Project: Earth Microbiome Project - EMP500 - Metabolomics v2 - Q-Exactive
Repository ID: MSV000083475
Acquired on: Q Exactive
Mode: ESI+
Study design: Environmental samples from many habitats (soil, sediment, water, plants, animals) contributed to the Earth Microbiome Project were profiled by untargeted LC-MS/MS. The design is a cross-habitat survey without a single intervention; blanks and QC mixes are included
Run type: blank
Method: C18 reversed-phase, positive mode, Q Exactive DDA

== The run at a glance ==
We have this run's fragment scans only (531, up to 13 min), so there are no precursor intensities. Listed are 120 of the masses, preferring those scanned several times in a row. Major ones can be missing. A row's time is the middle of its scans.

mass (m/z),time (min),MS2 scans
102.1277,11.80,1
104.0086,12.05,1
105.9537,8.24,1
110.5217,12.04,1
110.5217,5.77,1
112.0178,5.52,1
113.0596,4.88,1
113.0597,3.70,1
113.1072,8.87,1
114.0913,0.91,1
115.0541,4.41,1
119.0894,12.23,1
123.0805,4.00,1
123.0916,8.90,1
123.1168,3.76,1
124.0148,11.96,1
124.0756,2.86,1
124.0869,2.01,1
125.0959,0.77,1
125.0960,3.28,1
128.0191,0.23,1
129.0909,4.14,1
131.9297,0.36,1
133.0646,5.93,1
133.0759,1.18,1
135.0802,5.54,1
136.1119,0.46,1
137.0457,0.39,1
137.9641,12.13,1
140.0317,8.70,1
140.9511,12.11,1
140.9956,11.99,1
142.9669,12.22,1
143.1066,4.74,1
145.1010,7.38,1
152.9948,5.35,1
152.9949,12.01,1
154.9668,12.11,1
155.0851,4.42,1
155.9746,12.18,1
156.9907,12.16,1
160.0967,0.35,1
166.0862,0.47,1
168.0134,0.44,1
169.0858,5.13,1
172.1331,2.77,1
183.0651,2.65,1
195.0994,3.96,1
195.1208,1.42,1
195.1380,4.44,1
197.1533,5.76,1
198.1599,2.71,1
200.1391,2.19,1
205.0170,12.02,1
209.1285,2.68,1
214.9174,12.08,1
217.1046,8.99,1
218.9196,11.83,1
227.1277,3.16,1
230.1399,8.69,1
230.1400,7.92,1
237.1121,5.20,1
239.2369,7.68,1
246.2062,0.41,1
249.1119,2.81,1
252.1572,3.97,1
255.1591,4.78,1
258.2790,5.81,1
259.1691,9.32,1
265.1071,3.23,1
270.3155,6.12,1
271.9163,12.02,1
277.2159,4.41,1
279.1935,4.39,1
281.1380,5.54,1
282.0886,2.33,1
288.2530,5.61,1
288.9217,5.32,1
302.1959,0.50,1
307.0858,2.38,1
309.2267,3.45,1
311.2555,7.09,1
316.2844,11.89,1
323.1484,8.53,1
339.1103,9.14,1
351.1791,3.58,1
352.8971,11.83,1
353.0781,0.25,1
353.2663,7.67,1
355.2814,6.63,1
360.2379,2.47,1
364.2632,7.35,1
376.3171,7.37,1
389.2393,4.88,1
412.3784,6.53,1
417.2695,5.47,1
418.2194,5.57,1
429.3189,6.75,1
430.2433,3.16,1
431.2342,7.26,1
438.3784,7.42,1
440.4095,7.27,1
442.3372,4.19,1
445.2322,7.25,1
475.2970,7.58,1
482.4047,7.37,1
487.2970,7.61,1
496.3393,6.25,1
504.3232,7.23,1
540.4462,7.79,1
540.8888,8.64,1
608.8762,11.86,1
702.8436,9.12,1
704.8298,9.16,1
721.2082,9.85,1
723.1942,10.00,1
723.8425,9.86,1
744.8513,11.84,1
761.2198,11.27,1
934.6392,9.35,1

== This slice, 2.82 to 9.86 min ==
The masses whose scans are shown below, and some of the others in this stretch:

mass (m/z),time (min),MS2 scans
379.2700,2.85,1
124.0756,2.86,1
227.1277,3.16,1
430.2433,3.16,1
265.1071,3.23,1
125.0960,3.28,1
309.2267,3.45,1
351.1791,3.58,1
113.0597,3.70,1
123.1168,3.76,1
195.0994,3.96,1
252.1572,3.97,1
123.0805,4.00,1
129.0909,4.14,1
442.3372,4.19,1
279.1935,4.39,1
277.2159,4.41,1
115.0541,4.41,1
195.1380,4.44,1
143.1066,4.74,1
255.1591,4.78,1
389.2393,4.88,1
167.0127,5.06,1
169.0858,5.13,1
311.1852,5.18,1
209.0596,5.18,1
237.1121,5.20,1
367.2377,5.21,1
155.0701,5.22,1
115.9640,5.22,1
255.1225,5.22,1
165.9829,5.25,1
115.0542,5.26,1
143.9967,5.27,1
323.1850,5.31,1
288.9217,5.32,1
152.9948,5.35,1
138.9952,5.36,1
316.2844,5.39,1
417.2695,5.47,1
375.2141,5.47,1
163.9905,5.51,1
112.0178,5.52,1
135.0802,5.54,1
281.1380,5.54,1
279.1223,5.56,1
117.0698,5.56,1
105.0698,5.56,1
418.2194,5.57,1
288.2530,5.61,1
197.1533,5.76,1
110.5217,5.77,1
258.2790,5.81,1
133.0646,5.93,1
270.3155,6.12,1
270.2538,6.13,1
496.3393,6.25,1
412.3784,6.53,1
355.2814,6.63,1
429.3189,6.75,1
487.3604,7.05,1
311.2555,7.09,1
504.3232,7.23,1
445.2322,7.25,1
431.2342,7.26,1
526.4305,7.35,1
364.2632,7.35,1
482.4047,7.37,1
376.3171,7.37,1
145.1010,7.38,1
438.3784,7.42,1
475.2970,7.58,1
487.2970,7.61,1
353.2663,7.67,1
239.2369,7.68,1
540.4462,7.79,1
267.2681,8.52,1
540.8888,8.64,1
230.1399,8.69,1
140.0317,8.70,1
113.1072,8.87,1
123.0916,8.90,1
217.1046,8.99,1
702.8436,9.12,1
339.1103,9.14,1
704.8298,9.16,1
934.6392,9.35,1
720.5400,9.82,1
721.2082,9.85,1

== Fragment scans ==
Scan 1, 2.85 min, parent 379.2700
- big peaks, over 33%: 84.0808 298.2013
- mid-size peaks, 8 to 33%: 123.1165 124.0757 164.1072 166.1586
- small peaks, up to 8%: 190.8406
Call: By mass alone: 166.1586 C11H20N+, 164.1072 C10H14NO+, 124.0757 C7H10NO+, 123.1165 C9H15+, 84.0808 C5H10N+. Commonly read as 84.0808 (lysine or pipecolate immonium), though other structures fit.

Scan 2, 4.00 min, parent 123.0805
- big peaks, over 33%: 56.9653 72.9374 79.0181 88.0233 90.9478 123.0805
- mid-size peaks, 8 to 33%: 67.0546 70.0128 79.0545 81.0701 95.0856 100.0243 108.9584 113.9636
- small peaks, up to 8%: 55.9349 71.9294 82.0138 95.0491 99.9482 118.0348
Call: Likely formula C8H10O ([M+H]+, ion C8H11O+). Much of the strong signal is not assigned to this ion.

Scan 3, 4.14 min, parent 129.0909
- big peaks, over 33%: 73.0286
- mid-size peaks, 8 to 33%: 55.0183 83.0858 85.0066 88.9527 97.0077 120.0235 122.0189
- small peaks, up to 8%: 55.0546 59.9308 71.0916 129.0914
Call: The ion is C7H13O2+. This ion alone may not settle the call.
Annotated peaks:
- 55.0183 = C3H3O+ (C4H10O lost)
- 55.0546 = C4H7+ (C3H6O2 lost)
- 73.0286 = C3H5O2+ (C4H8 lost)
- 83.0858 = C6H11+ (CH2O2 lost)
- 129.0914 = C7H13O2+ precursor

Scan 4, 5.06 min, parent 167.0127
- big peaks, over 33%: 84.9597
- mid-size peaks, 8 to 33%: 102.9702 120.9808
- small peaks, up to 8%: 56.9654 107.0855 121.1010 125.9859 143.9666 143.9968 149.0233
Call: Reads as inorganic or metal-containing ion.

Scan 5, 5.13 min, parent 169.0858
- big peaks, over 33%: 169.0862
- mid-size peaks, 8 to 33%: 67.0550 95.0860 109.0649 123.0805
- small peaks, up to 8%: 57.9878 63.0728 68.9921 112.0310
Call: Likely formula C9H12O3 ([M+H]+, ion C9H13O3+).
Annotated peaks:
- 67.0550 = C5H7+ (C4H6O3 lost)
- 95.0860 = C7H11+ (C2H2O3 lost)
- 109.0649 = C7H9O+ (C2H4O2 lost)
- 123.0805 = C8H11O+ (CH2O2 lost)
- 169.0862 = C9H13O3+ precursor
Candidates for C9H12O3 [M+H]+, with the chance of each:
- 2,6-dimethyl-4,8-dioxatricyclo[4.2.1.03,7]nonan-5-one, CC1C2CC3(C)C(=O)OC1C3O2, p=15%
- 2,2,4-trimethyl-5-oxocyclopent-3-ene-1-carboxylic acid, CC1=CC(C)(C)C(C(=O)O)C1=O, p=8%
- 2,9-dimethyl-4,8-dioxatricyclo[4.2.1.03,7]nonan-5-one, CC1C2OC3C1OC(=O)C3C2C, p=4%
- none of these, p=73%

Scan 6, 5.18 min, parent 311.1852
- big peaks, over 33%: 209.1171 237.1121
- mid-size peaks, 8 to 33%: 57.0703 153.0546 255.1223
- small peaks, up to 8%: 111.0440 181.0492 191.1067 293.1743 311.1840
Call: Likely formula C17H26O5 ([M+H]+, ion C17H27O5+).
Annotated peaks:
- 57.0703 = C4H9+
- 111.0440 = C6H7O2+
- 153.0546 = C8H9O3+ (C9H18O2 lost)
- 181.0492 = C9H9O4+ (C8H18O lost)
- 191.1067 = C12H15O2+ (C5H12O3 lost)
- 209.1171 = C12H17O3+ (C5H10O2 lost)
- 237.1121 = C13H17O4+ (C4H10O lost)
- 255.1223 = C13H19O5+ (C4H8 lost)
- 311.1840 = C17H27O5+ precursor

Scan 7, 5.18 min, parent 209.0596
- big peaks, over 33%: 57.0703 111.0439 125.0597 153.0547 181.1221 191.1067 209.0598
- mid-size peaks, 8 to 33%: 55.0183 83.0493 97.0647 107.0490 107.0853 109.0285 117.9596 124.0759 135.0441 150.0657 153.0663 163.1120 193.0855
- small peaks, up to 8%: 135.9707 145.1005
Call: Best ion formula, uncertain: C14H9O2+.

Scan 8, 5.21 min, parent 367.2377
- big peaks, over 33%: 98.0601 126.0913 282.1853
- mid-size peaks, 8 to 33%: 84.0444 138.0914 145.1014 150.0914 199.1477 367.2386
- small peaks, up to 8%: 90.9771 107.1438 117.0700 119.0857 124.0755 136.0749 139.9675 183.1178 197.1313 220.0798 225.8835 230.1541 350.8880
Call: Best ion formula, uncertain: C23H31N2O2+.
Annotated peaks:
- 84.0444 = C4H6NO+
- 98.0601 = C5H8NO+
- 117.0700 = C9H9+
- 119.0857 = C9H11+
- 124.0755 = C7H10NO+
- 126.0913 = C7H12NO+
- 136.0749 = C8H10NO+
- 138.0914 = C8H12NO+
- 145.1014 = C11H13+
- 150.0914 = C9H12NO+
- 199.1477 = C15H19+ (C8H12N2O2 lost)
- 230.1541 = C15H20NO+ (C8H11NO lost)
- 282.1853 = C19H24NO+ (C4H7NO lost)
- 367.2386 = C23H31N2O2+ precursor

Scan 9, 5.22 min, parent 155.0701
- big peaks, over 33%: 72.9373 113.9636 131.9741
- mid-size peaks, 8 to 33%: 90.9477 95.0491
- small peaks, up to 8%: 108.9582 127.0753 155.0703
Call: The ion is C8H11O3+. Much of the strong signal is not assigned to this ion.

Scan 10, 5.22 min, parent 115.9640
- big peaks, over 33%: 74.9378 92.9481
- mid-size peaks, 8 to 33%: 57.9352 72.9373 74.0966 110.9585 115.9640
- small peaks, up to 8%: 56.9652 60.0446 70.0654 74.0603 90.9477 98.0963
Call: Reads as inorganic or metal-containing ion.

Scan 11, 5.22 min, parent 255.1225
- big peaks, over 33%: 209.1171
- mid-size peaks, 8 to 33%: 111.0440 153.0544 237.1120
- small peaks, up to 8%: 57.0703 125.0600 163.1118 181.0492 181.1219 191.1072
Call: Likely formula C13H18O5 ([M+H]+, ion C13H19O5+).
Annotated peaks:
- 57.0703 = C4H9+ (C9H10O5 lost)
- 111.0440 = C6H7O2+ (C7H12O3 lost)
- 153.0544 = C8H9O3+ (C5H10O2 lost)
- 181.0492 = C9H9O4+ (C4H10O lost)
- 181.1219 = C11H17O2+ (C2H2O3 lost)
- 191.1072 = C12H15O2+ (CH2O2 + H2O lost)
- 209.1171 = C12H17O3+ (CH2O2 lost)
- 237.1120 = C13H17O4+ (H2O lost)
Candidates for C13H18O5 [M+H]+, with the chance of each:
- CC(=O)C(CC(=O)O)C1=C(O)CC(C)(C)CC1=O, p=26%
- CC1(C)CC(=O)C(=C(O)CCCC(=O)O)C(=O)C1, p=22%
- CC1(C)CC2(C)CC(=O)C1C(C(=O)O)C2C(=O)O, p=9%
- none of these, p=43%

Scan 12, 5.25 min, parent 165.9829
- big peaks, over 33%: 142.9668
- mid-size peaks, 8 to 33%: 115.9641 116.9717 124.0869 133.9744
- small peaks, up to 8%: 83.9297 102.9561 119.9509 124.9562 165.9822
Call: Reads as inorganic or metal-containing ion.

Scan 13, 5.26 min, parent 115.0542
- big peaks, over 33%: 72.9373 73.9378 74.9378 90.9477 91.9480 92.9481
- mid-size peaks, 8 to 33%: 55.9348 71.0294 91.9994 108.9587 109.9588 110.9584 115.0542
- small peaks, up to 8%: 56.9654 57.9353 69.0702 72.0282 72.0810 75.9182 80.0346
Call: Best ion formula, uncertain: C9H7+. May be an in-source fragment. Much of the strong signal is not assigned to this ion.

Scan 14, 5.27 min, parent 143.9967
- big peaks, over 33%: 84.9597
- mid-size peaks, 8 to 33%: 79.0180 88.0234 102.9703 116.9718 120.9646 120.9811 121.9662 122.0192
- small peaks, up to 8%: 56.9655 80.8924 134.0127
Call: Reads as inorganic or metal-containing ion.

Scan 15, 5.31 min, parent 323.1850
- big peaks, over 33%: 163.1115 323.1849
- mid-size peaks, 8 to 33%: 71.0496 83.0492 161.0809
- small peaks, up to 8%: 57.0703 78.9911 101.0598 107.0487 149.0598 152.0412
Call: Best ion formula, uncertain: C18H27O5+.
Annotated peaks:
- 57.0703 = C4H9+
- 71.0496 = C4H7O+
- 83.0492 = C5H7O+
- 101.0598 = C5H9O2+
- 107.0487 = C7H7O+
- 149.0598 = C9H9O2+ (C9H18O3 lost)
- 161.0809 = C7H13O4+ (C11H14O lost)
- 163.1115 = C11H15O+ (C7H12O4 lost)
- 323.1849 = C18H27O5+ precursor
Candidates for C18H26O5 [M+H]+, with the chance of each:
- CC(C)(C)c1cc(CCC(=O)OCC2(CO)COC2)ccc1O (in silico), p=14%
- none of these, p=86%

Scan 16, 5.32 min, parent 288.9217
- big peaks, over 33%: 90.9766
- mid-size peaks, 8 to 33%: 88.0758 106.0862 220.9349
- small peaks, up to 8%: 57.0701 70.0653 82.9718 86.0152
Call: Reads as inorganic or metal-containing ion.

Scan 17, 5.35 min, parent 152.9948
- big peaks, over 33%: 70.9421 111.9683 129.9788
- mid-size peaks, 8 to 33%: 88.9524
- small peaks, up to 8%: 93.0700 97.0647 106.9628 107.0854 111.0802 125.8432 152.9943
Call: Reads as inorganic or metal-containing ion.

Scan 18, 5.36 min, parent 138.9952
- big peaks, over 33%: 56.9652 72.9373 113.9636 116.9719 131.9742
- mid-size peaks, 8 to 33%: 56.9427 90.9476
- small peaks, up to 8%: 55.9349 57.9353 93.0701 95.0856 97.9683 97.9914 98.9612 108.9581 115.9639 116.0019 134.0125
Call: Reads as inorganic or metal-containing ion.

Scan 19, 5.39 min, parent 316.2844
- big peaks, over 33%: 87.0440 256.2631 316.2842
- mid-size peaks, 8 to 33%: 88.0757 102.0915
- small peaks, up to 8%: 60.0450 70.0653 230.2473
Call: Tentatively 2-[dodecyl(2-hydroxyethyl)amino]ethyl acetate, CCCCCCCCCCCCN(CCO)CCOC(C)=O or a related isomer (C18H37NO3, [M+H]+).
Annotated peaks:
- 60.0450 = C2H6NO+
- 70.0653 = C4H8N+
- 87.0440 = C4H7O2+
- 88.0757 = C4H10NO+
- 102.0915 = C5H12NO+
- 230.2473 = C14H32NO+ (C4H6O2 lost)
- 256.2631 = C16H34NO+ (C2H4O2 lost)
- 316.2842 = C18H38NO3+ precursor
Candidates for C18H37NO3 [M+H]+, with the chance of each:
- 2-[dodecyl(2-hydroxyethyl)amino]ethyl acetate, CCCCCCCCCCCCN(CCO)CCOC(C)=O, p=35%
- none of these, p=65%

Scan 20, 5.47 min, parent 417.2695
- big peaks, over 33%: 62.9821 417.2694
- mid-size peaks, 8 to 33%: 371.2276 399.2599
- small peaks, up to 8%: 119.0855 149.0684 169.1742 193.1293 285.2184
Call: Neutral losses: H2O to 399.2599, C2H6O to 371.2276. By mass alone: 119.0855 C9H11+.

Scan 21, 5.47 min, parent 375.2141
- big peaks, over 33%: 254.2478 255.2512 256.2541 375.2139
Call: Best ion formula, uncertain: C20H32NaO5+. This scan alone may not settle the call. Much of the strong signal is not assigned to this ion.

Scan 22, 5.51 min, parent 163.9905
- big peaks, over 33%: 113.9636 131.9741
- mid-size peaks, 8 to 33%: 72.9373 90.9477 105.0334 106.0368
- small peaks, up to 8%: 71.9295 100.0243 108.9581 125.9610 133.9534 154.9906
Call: Reads as inorganic or metal-containing ion.

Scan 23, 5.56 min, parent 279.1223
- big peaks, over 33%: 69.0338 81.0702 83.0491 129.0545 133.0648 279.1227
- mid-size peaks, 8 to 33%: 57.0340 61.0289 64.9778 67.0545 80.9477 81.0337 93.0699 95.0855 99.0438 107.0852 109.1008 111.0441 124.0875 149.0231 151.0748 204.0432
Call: The ion is C15H19O5+.
Annotated peaks:
- 57.0340 = C3H5O+
- 61.0289 = C2H5O2+
- 67.0545 = C5H7+
- 69.0338 = C4H5O+
- 81.0337 = C5H5O+ (C10H14O4 lost)
- 81.0702 = C6H9+ (C9H10O5 lost)
- 83.0491 = C5H7O+ (C10H12O4 lost)
- 93.0699 = C7H9+ (C8H10O5 lost)
- 95.0855 = C7H11+ (C8H8O5 lost)
- 99.0438 = C5H7O2+ (C10H12O3 lost)
- 107.0852 = C8H11+ (C7H8O5 lost)
- 109.1008 = C8H13+ (C7H6O5 lost)
- 111.0441 = C6H7O2+ (C9H12O3 lost)
- 129.0545 = C6H9O3+ (C9H10O2 lost)
- 133.0648 = C9H9O+ (C6H10O4 lost)
- 149.0231 = C8H5O3+ (C7H14O2 lost)
- 151.0748 = C9H11O2+ (C6H8O3 lost)
- 279.1227 = C15H19O5+ precursor

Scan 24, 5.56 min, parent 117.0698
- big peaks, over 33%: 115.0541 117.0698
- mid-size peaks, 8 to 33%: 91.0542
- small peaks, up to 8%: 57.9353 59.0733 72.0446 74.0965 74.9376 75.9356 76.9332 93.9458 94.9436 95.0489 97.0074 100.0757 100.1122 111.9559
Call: The ion is C9H9+. May be an in-source fragment.

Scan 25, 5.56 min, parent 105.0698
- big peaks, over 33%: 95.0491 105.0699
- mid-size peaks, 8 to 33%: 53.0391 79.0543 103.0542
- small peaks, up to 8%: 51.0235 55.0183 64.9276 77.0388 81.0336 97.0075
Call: The ion is C8H9+.

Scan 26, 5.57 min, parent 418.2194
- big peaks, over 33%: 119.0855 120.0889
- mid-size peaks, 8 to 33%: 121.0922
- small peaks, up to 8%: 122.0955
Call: By mass alone: 119.0855 C9H11+.

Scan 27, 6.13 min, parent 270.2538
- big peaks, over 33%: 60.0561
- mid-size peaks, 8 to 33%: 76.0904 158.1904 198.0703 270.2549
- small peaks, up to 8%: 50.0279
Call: By mass alone: 158.1904 C10H24N+. Ranked ion formulas (unconfirmed): C15H32N3O+ 0.38.

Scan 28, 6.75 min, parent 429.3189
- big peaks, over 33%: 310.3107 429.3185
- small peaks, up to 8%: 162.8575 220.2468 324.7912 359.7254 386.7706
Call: Best ion formula, uncertain: C22H46NaO6+. This scan alone may not settle the call.

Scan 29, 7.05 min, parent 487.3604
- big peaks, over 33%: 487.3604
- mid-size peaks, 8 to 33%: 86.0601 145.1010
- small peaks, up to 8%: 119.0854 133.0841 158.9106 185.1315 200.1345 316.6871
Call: Likely formula C25H52O7 ([M+Na]+, ion C25H52NaO7+). Class: Organooxygen compounds. This ion alone may not settle the call.
Annotated peaks:
- 119.0854 = C9H11+
- 145.1010 = C11H13+
- 185.1315 = C14H17+
- 487.3604 = C25H52NaO7+ precursor

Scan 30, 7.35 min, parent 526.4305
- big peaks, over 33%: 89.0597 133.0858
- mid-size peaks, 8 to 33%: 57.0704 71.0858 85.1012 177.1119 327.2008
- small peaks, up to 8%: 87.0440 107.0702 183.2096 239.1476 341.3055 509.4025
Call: Likely formula C27H56O8 ([M+NH4]+, ion C27H60NO8+). Class: Organooxygen compounds.
Annotated peaks:
- 57.0704 = C4H9+
- 71.0858 = C5H11+
- 85.1012 = C6H13+
- 327.2008 = C14H31O8+ (C13H29N lost)
Candidates for C27H56O8 [M+NH4]+, with the chance of each:
- CCCCCCCCCCCCCOCCOCCOCCOCCOCCOCCOCCO, p=19%
- CCCCCCCCCCCC(C)OCCOCCOCCOCCOCCOCCOCCO (in silico), p=10%
- none of these, p=71%

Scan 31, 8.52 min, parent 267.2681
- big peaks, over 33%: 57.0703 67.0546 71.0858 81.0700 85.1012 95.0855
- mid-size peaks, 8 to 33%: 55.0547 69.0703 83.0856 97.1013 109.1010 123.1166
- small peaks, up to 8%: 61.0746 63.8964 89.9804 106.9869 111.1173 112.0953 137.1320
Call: The ion is C18H35O+. Class: Fatty Acyls.
Annotated peaks:
- 55.0547 = C4H7+
- 57.0703 = C4H9+
- 67.0546 = C5H7+
- 69.0703 = C5H9+ (C13H26O lost)
- 71.0858 = C5H11+ (C13H24O lost)
- 81.0700 = C6H9+ (C12H26O lost)
- 83.0856 = C6H11+ (C12H24O lost)
- 85.1012 = C6H13+ (C12H22O lost)
- 95.0855 = C7H11+ (C11H24O lost)
- 97.1013 = C7H13+ (C11H22O lost)
- 109.1010 = C8H13+ (C10H22O lost)
- 111.1173 = C8H15+ (C10H20O lost)
- 123.1166 = C9H15+ (C9H20O lost)
- 137.1320 = C10H17+ (C8H18O lost)

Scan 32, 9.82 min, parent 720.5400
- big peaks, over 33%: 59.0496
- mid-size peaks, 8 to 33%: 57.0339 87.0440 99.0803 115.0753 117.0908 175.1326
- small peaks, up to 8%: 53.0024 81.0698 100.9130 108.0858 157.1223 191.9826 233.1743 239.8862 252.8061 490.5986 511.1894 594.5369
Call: Formula C42H73NO8 ([M+H]+), rings plus double bonds: 7. No structure assigned.
Annotated peaks:
- 57.0339 = C3H5O+
- 59.0496 = C3H7O+
- 87.0440 = C4H7O2+
- 99.0803 = C6H11O+
- 115.0753 = C6H11O2+
- 117.0908 = C6H13O2+
- 157.1223 = C9H17O2+
- 175.1326 = C9H19O3+
- 233.1743 = C12H25O4+

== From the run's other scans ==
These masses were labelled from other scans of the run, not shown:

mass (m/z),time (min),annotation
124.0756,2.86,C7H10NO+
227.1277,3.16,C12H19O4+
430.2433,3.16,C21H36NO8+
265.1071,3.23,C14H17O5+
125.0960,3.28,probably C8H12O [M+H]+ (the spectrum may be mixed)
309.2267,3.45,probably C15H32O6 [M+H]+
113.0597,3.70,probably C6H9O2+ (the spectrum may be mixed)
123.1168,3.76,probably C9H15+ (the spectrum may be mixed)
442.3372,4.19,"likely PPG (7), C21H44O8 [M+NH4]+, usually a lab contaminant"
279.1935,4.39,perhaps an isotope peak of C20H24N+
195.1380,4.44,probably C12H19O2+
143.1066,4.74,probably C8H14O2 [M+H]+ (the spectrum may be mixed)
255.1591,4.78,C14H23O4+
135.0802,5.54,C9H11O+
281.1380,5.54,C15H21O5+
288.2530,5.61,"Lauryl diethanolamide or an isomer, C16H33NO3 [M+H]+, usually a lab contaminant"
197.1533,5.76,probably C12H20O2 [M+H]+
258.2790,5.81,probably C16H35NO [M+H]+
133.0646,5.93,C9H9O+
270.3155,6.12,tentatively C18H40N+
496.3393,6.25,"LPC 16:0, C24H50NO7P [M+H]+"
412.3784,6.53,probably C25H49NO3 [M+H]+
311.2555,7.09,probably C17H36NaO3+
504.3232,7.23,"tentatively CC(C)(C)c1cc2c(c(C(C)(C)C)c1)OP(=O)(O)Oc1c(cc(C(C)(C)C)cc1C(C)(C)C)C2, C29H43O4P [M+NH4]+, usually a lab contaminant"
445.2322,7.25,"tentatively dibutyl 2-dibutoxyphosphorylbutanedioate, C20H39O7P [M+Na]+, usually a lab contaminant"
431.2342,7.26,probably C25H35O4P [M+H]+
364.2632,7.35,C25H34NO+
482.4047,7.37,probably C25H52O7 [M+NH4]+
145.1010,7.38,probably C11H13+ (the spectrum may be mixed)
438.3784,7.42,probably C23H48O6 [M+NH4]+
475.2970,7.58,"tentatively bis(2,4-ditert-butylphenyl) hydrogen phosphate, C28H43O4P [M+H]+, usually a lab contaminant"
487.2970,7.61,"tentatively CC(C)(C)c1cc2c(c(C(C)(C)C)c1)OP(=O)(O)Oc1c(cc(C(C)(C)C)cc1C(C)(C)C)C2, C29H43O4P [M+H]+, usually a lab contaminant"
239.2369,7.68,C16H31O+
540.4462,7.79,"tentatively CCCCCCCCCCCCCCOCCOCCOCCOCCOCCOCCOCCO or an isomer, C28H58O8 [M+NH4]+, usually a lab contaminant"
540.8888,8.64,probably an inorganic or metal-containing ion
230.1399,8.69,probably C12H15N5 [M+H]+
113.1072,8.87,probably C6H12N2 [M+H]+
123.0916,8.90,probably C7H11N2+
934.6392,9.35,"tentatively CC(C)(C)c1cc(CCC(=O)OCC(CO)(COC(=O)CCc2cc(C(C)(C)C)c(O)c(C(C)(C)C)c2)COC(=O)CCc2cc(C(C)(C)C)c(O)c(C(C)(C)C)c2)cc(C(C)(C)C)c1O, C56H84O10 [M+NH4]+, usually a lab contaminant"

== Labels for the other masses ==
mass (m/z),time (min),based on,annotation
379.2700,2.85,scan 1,unknown
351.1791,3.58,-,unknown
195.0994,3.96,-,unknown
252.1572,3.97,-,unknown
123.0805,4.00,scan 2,probably C8H10O [M+H]+ (the spectrum may be mixed)
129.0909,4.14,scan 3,probably C7H13O2+
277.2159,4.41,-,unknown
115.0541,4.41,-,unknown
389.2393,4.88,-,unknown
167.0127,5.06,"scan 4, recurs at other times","probably an inorganic or metal-containing ion (perhaps background, or a peak's tail)"
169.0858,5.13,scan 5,probably C9H12O3 [M+H]+
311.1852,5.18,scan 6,probably C17H26O5 [M+H]+
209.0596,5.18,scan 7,tentatively C14H9O2+
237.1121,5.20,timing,probably [M+H-H2O]+ of the molecule that gives 255.1225 (C13H18O5)
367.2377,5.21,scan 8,tentatively C23H31N2O2+
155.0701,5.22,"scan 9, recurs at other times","probably C8H11O3+ (the spectrum may be mixed) (perhaps background, or a peak's tail)"
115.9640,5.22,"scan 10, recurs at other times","probably an inorganic or metal-containing ion (perhaps background, or a peak's tail)"
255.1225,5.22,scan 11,probably C13H18O5 [M+H]+
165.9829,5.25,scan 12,probably an inorganic or metal-containing ion
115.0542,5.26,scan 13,tentatively C9H7+ (the spectrum may be mixed)
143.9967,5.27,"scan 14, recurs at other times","probably an inorganic or metal-containing ion (perhaps background, or a peak's tail)"
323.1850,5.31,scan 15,tentatively C18H27O5+
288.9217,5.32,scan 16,probably an inorganic or metal-containing ion
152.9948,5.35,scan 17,probably an inorganic or metal-containing ion
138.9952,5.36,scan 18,probably an inorganic or metal-containing ion
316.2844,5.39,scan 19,"tentatively 2-[dodecyl(2-hydroxyethyl)amino]ethyl acetate or an isomer, C18H37NO3 [M+H]+, usually a lab contaminant"
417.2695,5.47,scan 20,unknown
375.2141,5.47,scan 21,tentatively C20H32NaO5+ (the spectrum may be mixed)
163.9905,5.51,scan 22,probably an inorganic or metal-containing ion
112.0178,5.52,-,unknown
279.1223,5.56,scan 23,C15H19O5+
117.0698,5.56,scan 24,probably C9H9+
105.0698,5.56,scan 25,probably C8H9+
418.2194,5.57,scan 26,unknown
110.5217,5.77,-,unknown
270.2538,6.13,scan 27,unknown
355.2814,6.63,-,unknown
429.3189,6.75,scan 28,tentatively C22H46NaO6+
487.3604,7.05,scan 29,probably C25H52O7 [M+Na]+
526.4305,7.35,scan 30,probably C27H56O8 [M+NH4]+
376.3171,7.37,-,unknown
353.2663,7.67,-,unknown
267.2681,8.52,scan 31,C18H35O+
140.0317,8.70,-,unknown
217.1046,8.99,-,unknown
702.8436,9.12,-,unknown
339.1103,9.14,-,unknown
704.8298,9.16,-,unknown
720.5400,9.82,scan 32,probably C42H73NO8 [M+H]+
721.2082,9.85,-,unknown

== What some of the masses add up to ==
- At 5.22 min, 2 masses probably come from one molecule, C13H18O5: 255.1225 [M+H]+ and 237.1121 [M+H-H2O]+.